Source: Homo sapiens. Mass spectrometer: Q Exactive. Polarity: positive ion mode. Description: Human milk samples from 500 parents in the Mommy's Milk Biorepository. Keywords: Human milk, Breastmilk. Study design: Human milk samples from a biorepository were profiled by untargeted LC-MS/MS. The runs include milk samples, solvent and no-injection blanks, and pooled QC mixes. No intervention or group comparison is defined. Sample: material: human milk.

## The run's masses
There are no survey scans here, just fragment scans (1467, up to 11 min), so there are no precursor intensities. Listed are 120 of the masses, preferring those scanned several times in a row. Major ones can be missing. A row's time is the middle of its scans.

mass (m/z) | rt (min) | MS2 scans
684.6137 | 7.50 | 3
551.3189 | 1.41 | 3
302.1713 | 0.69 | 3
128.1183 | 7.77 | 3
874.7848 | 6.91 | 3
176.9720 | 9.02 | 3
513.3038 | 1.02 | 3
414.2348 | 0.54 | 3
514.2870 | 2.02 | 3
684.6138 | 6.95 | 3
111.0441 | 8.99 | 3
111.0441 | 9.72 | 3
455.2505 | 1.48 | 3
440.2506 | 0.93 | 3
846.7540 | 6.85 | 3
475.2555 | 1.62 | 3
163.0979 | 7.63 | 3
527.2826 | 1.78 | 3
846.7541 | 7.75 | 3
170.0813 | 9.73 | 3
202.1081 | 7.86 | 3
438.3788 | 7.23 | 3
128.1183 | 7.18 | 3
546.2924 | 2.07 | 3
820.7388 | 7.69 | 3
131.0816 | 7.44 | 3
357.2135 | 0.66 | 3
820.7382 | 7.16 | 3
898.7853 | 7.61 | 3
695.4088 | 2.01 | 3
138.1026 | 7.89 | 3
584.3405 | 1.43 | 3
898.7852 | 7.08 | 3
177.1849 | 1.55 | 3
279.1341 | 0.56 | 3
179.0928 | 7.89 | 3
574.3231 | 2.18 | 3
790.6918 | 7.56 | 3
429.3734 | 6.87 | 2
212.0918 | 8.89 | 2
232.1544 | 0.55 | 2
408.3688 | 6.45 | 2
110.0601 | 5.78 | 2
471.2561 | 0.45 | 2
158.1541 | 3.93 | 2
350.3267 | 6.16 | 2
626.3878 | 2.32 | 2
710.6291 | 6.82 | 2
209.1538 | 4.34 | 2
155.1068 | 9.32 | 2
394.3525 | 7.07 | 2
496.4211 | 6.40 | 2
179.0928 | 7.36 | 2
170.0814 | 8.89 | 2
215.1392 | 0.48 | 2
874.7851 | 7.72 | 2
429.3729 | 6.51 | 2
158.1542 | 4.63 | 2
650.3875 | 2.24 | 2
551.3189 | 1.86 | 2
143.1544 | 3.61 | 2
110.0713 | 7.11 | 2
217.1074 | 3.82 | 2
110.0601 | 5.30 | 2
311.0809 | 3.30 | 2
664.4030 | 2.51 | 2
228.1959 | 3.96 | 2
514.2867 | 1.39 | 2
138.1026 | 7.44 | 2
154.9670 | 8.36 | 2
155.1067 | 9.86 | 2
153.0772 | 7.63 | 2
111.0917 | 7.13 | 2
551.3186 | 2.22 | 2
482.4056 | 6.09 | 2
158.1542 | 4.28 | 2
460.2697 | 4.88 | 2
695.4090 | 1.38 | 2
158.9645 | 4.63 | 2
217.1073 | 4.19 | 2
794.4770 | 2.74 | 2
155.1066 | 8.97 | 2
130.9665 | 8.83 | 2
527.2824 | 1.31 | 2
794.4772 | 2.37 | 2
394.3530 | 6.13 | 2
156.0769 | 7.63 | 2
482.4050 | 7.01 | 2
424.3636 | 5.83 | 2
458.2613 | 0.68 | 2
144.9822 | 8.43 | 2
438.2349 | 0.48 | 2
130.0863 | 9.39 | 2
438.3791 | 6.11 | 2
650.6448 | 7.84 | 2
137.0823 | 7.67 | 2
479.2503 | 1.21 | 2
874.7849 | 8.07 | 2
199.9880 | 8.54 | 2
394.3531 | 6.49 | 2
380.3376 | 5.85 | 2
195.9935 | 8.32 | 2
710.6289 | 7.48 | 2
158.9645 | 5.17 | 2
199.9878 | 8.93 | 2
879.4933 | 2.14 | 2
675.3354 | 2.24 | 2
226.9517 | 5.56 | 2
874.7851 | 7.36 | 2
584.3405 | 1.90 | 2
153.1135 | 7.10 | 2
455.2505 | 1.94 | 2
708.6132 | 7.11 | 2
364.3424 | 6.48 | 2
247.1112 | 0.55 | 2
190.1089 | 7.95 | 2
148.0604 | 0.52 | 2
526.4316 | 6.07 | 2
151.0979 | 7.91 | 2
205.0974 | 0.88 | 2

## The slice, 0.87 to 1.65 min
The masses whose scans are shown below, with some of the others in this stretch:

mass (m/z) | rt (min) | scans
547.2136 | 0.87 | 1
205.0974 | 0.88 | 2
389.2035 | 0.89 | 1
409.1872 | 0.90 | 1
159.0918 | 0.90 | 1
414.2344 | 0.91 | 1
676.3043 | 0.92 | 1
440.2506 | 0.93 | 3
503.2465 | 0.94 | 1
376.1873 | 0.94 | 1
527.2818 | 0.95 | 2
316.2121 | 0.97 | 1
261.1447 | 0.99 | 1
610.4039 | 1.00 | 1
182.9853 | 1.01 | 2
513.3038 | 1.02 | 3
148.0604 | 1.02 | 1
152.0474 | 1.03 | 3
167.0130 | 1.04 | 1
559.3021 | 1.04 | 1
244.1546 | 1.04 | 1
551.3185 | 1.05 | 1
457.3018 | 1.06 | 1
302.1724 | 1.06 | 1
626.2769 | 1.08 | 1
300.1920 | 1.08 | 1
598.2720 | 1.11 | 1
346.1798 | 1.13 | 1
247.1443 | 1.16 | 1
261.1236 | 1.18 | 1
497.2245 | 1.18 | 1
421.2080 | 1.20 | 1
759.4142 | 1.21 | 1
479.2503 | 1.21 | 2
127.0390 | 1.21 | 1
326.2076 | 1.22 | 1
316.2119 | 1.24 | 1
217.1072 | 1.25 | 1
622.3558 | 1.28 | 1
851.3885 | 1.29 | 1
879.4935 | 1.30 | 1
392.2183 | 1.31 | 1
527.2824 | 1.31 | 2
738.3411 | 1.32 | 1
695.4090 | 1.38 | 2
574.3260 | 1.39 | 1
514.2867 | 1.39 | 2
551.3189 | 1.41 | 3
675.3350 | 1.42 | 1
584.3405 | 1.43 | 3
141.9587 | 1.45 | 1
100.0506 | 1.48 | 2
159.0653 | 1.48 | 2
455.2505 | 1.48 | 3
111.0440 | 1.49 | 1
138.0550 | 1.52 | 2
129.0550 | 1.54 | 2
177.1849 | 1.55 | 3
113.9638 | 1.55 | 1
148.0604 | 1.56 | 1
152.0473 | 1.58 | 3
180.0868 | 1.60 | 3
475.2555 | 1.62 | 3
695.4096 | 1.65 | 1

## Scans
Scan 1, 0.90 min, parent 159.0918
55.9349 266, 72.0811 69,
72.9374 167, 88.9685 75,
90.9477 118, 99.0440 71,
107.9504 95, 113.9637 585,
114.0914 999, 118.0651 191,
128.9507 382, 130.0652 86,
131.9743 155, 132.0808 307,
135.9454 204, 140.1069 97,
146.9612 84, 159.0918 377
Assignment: Ion formula probably C10H11N2+. Some main peaks are unassigned, so the spectrum may be mixed.

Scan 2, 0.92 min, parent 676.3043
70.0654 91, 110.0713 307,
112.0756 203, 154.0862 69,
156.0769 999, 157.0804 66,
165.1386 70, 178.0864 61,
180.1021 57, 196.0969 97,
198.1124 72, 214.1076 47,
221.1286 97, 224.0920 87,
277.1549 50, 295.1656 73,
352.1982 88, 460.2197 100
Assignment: Small ions: 165.1386 C10H17N2+, 156.0769 C6H10N3O2+, 154.0862 C8H12NO2+, 112.0756 C6H10NO+, 110.0713 C5H8N3+, 70.0654 C4H8N+. Formula candidates: C28H46N5O14+ 0.12. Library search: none.

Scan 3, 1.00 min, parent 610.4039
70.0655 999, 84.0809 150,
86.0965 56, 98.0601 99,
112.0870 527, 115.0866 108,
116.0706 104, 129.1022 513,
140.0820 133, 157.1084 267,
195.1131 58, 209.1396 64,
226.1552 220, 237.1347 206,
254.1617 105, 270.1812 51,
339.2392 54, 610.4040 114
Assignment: Ion formula probably C28H52N9O6+.
Peaks:
70.0655 C4H8N+
84.0809 C5H10N+
86.0965 C5H12N+
98.0601 C5H8NO+
112.0870 C5H10N3+
115.0866 C5H11N2O+
116.0706 C5H10NO2+
129.1022 C6H13N2O+
140.0820 C6H10N3O+
157.1084 C6H13N4O+
195.1131 C10H15N2O2+
209.1396 C10H17N4O+
226.1552 C11H20N3O2+
237.1347 C11H17N4O2+
254.1617 C11H20N5O2+
270.1812 C13H24N3O3+
339.2392 C17H31N4O3+
610.4040 precursor

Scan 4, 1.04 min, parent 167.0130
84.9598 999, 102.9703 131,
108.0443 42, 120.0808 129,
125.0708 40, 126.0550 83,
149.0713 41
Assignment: Probably not a sample metabolite as such: calcium adduct ion, CaC5H7N2O2+.

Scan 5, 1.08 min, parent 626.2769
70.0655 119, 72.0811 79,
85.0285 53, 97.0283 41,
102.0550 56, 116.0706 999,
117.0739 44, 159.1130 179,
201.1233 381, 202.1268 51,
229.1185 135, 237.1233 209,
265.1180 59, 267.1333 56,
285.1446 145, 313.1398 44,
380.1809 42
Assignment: Small ions: 159.1130 C7H15N2O2+, 116.0706 C5H10NO2+, 102.0550 C4H8NO2+, 85.0285 C4H5O2+, 72.0811 C4H10N+, 70.0655 C4H8N+. Formula candidates: C25H44N3O15+ 0.27. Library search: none.

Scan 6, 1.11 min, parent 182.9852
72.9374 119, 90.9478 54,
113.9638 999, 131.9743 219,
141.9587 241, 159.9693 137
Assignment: Reads as inorganic or metal-containing ion.

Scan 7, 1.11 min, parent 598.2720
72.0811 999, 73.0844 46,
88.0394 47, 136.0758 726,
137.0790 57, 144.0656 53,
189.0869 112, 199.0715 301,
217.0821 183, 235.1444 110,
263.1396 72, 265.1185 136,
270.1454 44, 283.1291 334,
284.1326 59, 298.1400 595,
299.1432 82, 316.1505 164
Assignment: Small ions: 144.0656 C6H10NO3+, 136.0758 C8H10NO+, 72.0811 C4H10N+. No confident formula. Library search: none.

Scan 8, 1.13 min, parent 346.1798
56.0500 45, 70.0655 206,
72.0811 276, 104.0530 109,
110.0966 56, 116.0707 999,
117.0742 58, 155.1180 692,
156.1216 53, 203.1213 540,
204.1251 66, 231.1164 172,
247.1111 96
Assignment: [M+H]+ of C15H27N3O4S; a weak lead is Val-Met-Pro, CSCCC(NC(=O)C(N)C(C)C)C(=O)N1CCCC1C(=O)O or something close to it.
Peaks:
56.0500 C3H6N+
70.0655 C4H8N+
72.0811 C4H10N+
104.0530 C4H10NS+
110.0966 C7H12N+
116.0707 C5H10NO2+
155.1180 C8H15N2O+ (loss of C7H13NO3S)
203.1213 C9H19N2OS+ (loss of C6H9NO3)
231.1164 C10H19N2O2S+ (loss of C5H9NO2)
247.1111 C10H19N2O3S+ (loss of C5H9NO)

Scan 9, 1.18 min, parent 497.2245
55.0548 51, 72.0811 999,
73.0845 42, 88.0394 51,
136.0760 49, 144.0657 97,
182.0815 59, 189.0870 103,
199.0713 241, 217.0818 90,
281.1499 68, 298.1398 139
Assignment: Small ions: 144.0657 C6H10NO3+, 88.0394 C3H6NO2+, 72.0811 C4H10N+, 55.0548 C4H7+. Formula candidates: C22H33N4O9+ 0.21. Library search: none.

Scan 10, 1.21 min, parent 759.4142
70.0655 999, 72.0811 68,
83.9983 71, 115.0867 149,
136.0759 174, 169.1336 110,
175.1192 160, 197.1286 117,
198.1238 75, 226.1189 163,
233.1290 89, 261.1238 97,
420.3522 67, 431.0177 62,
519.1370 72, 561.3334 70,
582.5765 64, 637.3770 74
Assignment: Small ions: 169.1336 C9H17N2O+, 136.0759 C8H10NO+, 115.0867 C5H11N2O+, 72.0811 C4H10N+, 70.0655 C4H8N+. No confident formula. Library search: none.

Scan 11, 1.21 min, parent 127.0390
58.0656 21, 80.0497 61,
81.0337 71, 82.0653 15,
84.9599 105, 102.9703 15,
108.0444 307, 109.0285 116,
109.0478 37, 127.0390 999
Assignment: Ion formula C6H7O3+; adduct and structure open.

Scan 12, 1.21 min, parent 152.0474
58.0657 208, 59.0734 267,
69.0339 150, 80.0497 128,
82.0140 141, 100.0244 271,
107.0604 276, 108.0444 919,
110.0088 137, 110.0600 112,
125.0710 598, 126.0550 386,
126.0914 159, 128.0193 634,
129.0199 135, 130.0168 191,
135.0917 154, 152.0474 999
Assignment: Small ions: 108.0444 C6H6NO+, 80.0497 C5H6N+, 69.0339 C4H5O+, 58.0657 C3H8N+. No confident formula. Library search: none.

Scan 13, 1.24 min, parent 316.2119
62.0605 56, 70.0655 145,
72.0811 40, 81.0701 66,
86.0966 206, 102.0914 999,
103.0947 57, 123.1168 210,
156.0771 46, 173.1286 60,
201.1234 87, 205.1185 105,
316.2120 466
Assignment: Likely formula C16H29NO5 ([M+H]+, ion C16H30NO5+). A better scan would help confirm this.
Peaks:
62.0605 C2H8NO+
70.0655 C4H8N+
72.0811 C4H10N+
81.0701 C6H9+
86.0966 C5H12N+
102.0914 C5H12NO+
123.1168 C9H15+ (loss of C7H15NO5)
316.2120 precursor

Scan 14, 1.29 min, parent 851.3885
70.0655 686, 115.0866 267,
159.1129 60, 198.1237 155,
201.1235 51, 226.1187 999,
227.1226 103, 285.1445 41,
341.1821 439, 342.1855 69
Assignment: Small ions: 159.1129 C7H15N2O2+, 115.0866 C5H11N2O+, 70.0655 C4H8N+. No confident formula. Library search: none.

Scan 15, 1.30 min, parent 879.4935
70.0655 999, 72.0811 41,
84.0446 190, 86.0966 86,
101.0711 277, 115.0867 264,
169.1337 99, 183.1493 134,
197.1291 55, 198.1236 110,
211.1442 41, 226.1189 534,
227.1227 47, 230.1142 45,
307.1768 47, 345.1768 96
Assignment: Ion formula probably C40H67N10O12+. Another ion of the same compound would help confirm this.
Peaks:
70.0655 C4H8N+
72.0811 C4H10N+
84.0446 C4H6NO+
86.0966 C5H12N+
101.0711 C4H9N2O+
115.0867 C5H11N2O+
169.1337 C9H17N2O+
183.1493 C10H19N2O+
197.1291 C10H17N2O2+
198.1236 C9H16N3O2+
211.1442 C11H19N2O2+
226.1189 C10H16N3O3+
307.1768 C15H23N4O3+

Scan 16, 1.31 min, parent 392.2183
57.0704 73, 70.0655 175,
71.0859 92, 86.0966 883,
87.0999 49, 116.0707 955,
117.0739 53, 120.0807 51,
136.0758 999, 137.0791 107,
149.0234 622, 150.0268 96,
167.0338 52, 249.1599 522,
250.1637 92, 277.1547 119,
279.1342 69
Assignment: [M+H]+ of C20H29N3O5; a weak lead is Leu-Tyr-Pro, CC(C)CC(N)C(=O)NC(Cc1ccc(O)cc1)C(=O)N1CCCC1C(=O)O or something close to it.
Peaks:
57.0704 C4H9+
70.0655 C4H8N+
71.0859 C5H11+
86.0966 C5H12N+
116.0707 C5H10NO2+
120.0807 C8H10N+
136.0758 C8H10NO+
149.0234 C8H5O3+
167.0338 C8H7O4+
249.1599 C14H21N2O2+ (loss of C6H9NO3)
277.1547 C15H21N2O3+ (loss of C5H9NO2)
279.1342 C14H19N2O4+ (loss of C6H11NO)

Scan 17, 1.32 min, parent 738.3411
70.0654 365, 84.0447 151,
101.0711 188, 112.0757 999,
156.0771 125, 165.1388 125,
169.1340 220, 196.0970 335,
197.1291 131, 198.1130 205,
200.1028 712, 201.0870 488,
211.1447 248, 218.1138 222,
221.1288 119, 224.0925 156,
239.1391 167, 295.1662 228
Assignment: Small ions: 169.1340 C9H17N2O+, 165.1388 C10H17N2+, 156.0771 C6H10N3O2+, 112.0757 C6H10NO+, 101.0711 C4H9N2O+, 84.0447 C4H6NO+, 70.0654 C4H8N+. Formula candidates: C30H52N5O16+ 0.26. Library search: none.

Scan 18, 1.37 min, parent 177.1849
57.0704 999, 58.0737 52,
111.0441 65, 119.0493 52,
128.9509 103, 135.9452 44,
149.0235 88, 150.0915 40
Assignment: Ion formula probably C10H25O2+.
Peaks:
57.0704 C4H9+

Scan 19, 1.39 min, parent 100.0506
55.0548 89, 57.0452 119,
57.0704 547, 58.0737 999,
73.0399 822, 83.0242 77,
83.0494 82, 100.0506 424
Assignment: Likely formula C3H5N3O ([M+H]+, ion C3H6N3O+).

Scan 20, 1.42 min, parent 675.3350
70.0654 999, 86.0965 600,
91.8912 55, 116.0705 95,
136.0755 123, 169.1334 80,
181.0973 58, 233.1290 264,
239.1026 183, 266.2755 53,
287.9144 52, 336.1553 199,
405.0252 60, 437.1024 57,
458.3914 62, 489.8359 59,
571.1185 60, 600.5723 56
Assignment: Small ions: 169.1334 C9H17N2O+, 136.0755 C8H10NO+, 116.0705 C5H10NO2+, 86.0965 C5H12N+, 70.0654 C4H8N+. No confident formula. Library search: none.

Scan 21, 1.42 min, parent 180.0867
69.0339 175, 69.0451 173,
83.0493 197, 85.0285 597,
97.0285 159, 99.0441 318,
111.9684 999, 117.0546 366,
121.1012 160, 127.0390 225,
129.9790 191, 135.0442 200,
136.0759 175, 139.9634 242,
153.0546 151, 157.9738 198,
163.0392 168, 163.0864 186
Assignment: Ion formula probably C6H14NO5+.

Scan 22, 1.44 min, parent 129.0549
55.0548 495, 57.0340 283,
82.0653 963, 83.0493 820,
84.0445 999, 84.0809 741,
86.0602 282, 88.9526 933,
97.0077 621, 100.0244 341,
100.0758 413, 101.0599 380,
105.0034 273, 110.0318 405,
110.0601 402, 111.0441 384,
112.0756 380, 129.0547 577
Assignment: Losses from the precursor: H2O to 111.0441, CO to 101.0599, CH2O2 to 83.0493, C2H2O3 to 55.0548. Small ions: 111.0441 C6H7O2+, 101.0599 C5H9O2+, 84.0445 C4H6NO+, 83.0493 C5H7O+, 57.0340 C3H5O+, 55.0548 C4H7+. No confident formula. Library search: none.

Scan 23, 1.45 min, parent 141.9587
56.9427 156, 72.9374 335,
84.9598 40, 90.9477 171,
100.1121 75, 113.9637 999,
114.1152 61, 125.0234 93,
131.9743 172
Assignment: Reads as inorganic or metal-containing ion.

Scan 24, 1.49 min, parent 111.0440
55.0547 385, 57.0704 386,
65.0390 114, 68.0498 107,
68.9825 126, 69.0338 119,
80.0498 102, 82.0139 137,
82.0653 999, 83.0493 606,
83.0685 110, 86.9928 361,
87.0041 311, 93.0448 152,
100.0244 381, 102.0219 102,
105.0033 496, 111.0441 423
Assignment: Likely formula C6H6O2 ([M+H]+, ion C6H7O2+).

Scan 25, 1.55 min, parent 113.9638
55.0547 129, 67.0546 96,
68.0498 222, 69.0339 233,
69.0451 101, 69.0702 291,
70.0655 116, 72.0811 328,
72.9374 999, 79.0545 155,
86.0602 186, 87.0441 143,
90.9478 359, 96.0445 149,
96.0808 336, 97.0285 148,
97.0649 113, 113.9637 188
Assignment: Probably not a sample metabolite as such: iron adduct ion, FeC2H4NO+. A better scan would help confirm this.

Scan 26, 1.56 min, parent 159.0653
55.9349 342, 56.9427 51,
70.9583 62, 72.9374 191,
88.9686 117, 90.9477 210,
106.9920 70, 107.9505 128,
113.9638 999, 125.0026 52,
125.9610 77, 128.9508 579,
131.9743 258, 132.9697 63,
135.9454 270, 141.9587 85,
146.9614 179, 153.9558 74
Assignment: Ion formula probably C7H11O4+. Possibly formed in the source. Some main peaks are unassigned, so the spectrum may be mixed.

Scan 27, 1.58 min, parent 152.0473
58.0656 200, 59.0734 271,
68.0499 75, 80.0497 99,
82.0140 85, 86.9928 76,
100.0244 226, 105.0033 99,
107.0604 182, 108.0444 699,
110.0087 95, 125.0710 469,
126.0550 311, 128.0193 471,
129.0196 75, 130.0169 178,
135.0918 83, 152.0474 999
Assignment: Ion formula probably C6H11KNO+. Another ion of the same compound would help confirm this. Some main peaks are unassigned, so the spectrum may be mixed.

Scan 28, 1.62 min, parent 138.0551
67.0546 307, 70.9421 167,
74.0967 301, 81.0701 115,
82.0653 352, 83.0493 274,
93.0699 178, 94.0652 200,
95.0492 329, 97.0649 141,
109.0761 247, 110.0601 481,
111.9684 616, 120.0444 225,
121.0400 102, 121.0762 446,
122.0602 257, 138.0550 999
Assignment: Ion formula C7H8NO2+; adduct and structure open. Possibly formed in the source.

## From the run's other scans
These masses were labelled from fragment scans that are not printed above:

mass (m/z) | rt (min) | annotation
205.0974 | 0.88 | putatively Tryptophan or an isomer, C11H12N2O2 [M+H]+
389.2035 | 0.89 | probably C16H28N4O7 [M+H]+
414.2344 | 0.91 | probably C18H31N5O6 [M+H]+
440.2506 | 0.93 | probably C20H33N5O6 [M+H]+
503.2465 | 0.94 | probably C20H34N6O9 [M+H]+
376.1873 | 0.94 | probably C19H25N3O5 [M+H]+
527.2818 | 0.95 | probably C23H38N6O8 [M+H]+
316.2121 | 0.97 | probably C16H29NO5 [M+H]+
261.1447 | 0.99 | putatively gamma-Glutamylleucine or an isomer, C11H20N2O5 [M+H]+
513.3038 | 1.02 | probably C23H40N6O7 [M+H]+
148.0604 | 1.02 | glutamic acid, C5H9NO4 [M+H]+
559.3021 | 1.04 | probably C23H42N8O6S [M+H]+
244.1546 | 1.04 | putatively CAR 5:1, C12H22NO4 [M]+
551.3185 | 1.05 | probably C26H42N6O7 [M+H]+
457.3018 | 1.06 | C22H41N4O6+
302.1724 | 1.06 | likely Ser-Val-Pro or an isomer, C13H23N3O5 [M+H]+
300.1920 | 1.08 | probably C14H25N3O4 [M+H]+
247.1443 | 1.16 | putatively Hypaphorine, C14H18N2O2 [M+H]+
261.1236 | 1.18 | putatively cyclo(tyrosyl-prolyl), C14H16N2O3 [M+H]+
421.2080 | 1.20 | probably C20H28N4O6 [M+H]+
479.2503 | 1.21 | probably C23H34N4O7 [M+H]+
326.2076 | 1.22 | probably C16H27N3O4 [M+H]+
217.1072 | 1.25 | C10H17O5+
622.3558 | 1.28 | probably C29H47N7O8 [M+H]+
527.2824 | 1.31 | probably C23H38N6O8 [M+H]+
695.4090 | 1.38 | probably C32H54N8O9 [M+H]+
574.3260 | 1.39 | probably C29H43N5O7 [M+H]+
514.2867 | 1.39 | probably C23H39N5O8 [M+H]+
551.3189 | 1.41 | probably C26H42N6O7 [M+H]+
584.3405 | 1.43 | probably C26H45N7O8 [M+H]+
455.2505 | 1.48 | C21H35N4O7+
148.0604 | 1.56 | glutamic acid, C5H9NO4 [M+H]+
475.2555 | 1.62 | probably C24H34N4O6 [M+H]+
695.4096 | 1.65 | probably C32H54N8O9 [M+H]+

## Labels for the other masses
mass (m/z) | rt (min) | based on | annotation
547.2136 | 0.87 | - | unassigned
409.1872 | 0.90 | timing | probably [2M+H]+ of the molecule that gives 205.0974 (putatively Tryptophan or an isomer)
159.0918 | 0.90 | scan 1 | tentatively C10H11N2+ (the spectrum may be mixed)
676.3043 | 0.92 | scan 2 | unassigned
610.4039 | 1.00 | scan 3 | tentatively C28H52N9O6+
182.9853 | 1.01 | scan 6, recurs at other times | probably an inorganic or metal-containing ion (perhaps background, or a peak's tail)
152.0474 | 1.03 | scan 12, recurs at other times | unassigned (perhaps background, or a peak's tail)
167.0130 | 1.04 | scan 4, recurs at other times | probably a calcium adduct ion (perhaps background, or a peak's tail)
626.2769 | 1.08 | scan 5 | unassigned
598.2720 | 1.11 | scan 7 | unassigned
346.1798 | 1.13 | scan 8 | tentatively Val-Met-Pro or an isomer, C15H27N3O4S [M+H]+
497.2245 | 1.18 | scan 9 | unassigned
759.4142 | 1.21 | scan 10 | unassigned
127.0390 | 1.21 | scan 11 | probably C6H7O3+
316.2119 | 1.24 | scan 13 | probably C16H29NO5 [M+H]+
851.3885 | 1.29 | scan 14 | unassigned
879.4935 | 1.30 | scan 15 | tentatively C40H67N10O12+
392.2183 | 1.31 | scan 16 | tentatively Leu-Tyr-Pro or an isomer, C20H29N3O5 [M+H]+
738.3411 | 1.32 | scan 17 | unassigned
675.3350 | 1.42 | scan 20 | unassigned
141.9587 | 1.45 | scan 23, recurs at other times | probably an inorganic or metal-containing ion (perhaps background, or a peak's tail)
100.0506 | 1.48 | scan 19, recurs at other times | probably C3H5N3O [M+H]+ (perhaps background, or a peak's tail)
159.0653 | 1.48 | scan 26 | tentatively C7H11O4+ (the spectrum may be mixed)
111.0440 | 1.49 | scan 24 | probably C6H6O2 [M+H]+
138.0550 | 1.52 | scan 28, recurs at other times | probably C7H8NO2+ (perhaps background, or a peak's tail)
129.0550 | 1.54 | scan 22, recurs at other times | unassigned (perhaps background, or a peak's tail)
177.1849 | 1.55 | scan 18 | tentatively C10H25O2+
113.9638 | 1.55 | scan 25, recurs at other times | probably an iron adduct ion (perhaps background, or a peak's tail)
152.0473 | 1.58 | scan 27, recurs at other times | tentatively C6H11KNO+ (the spectrum may be mixed) (perhaps background, or a peak's tail)
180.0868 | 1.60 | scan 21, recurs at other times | tentatively C6H14NO5+ (perhaps background, or a peak's tail)

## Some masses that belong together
- At 0.88 min, 2 masses probably come from one molecule, putatively Tryptophan or an isomer (C11H12N2O2): 205.0974 [M+H]+ and 409.1872 [2M+H]+.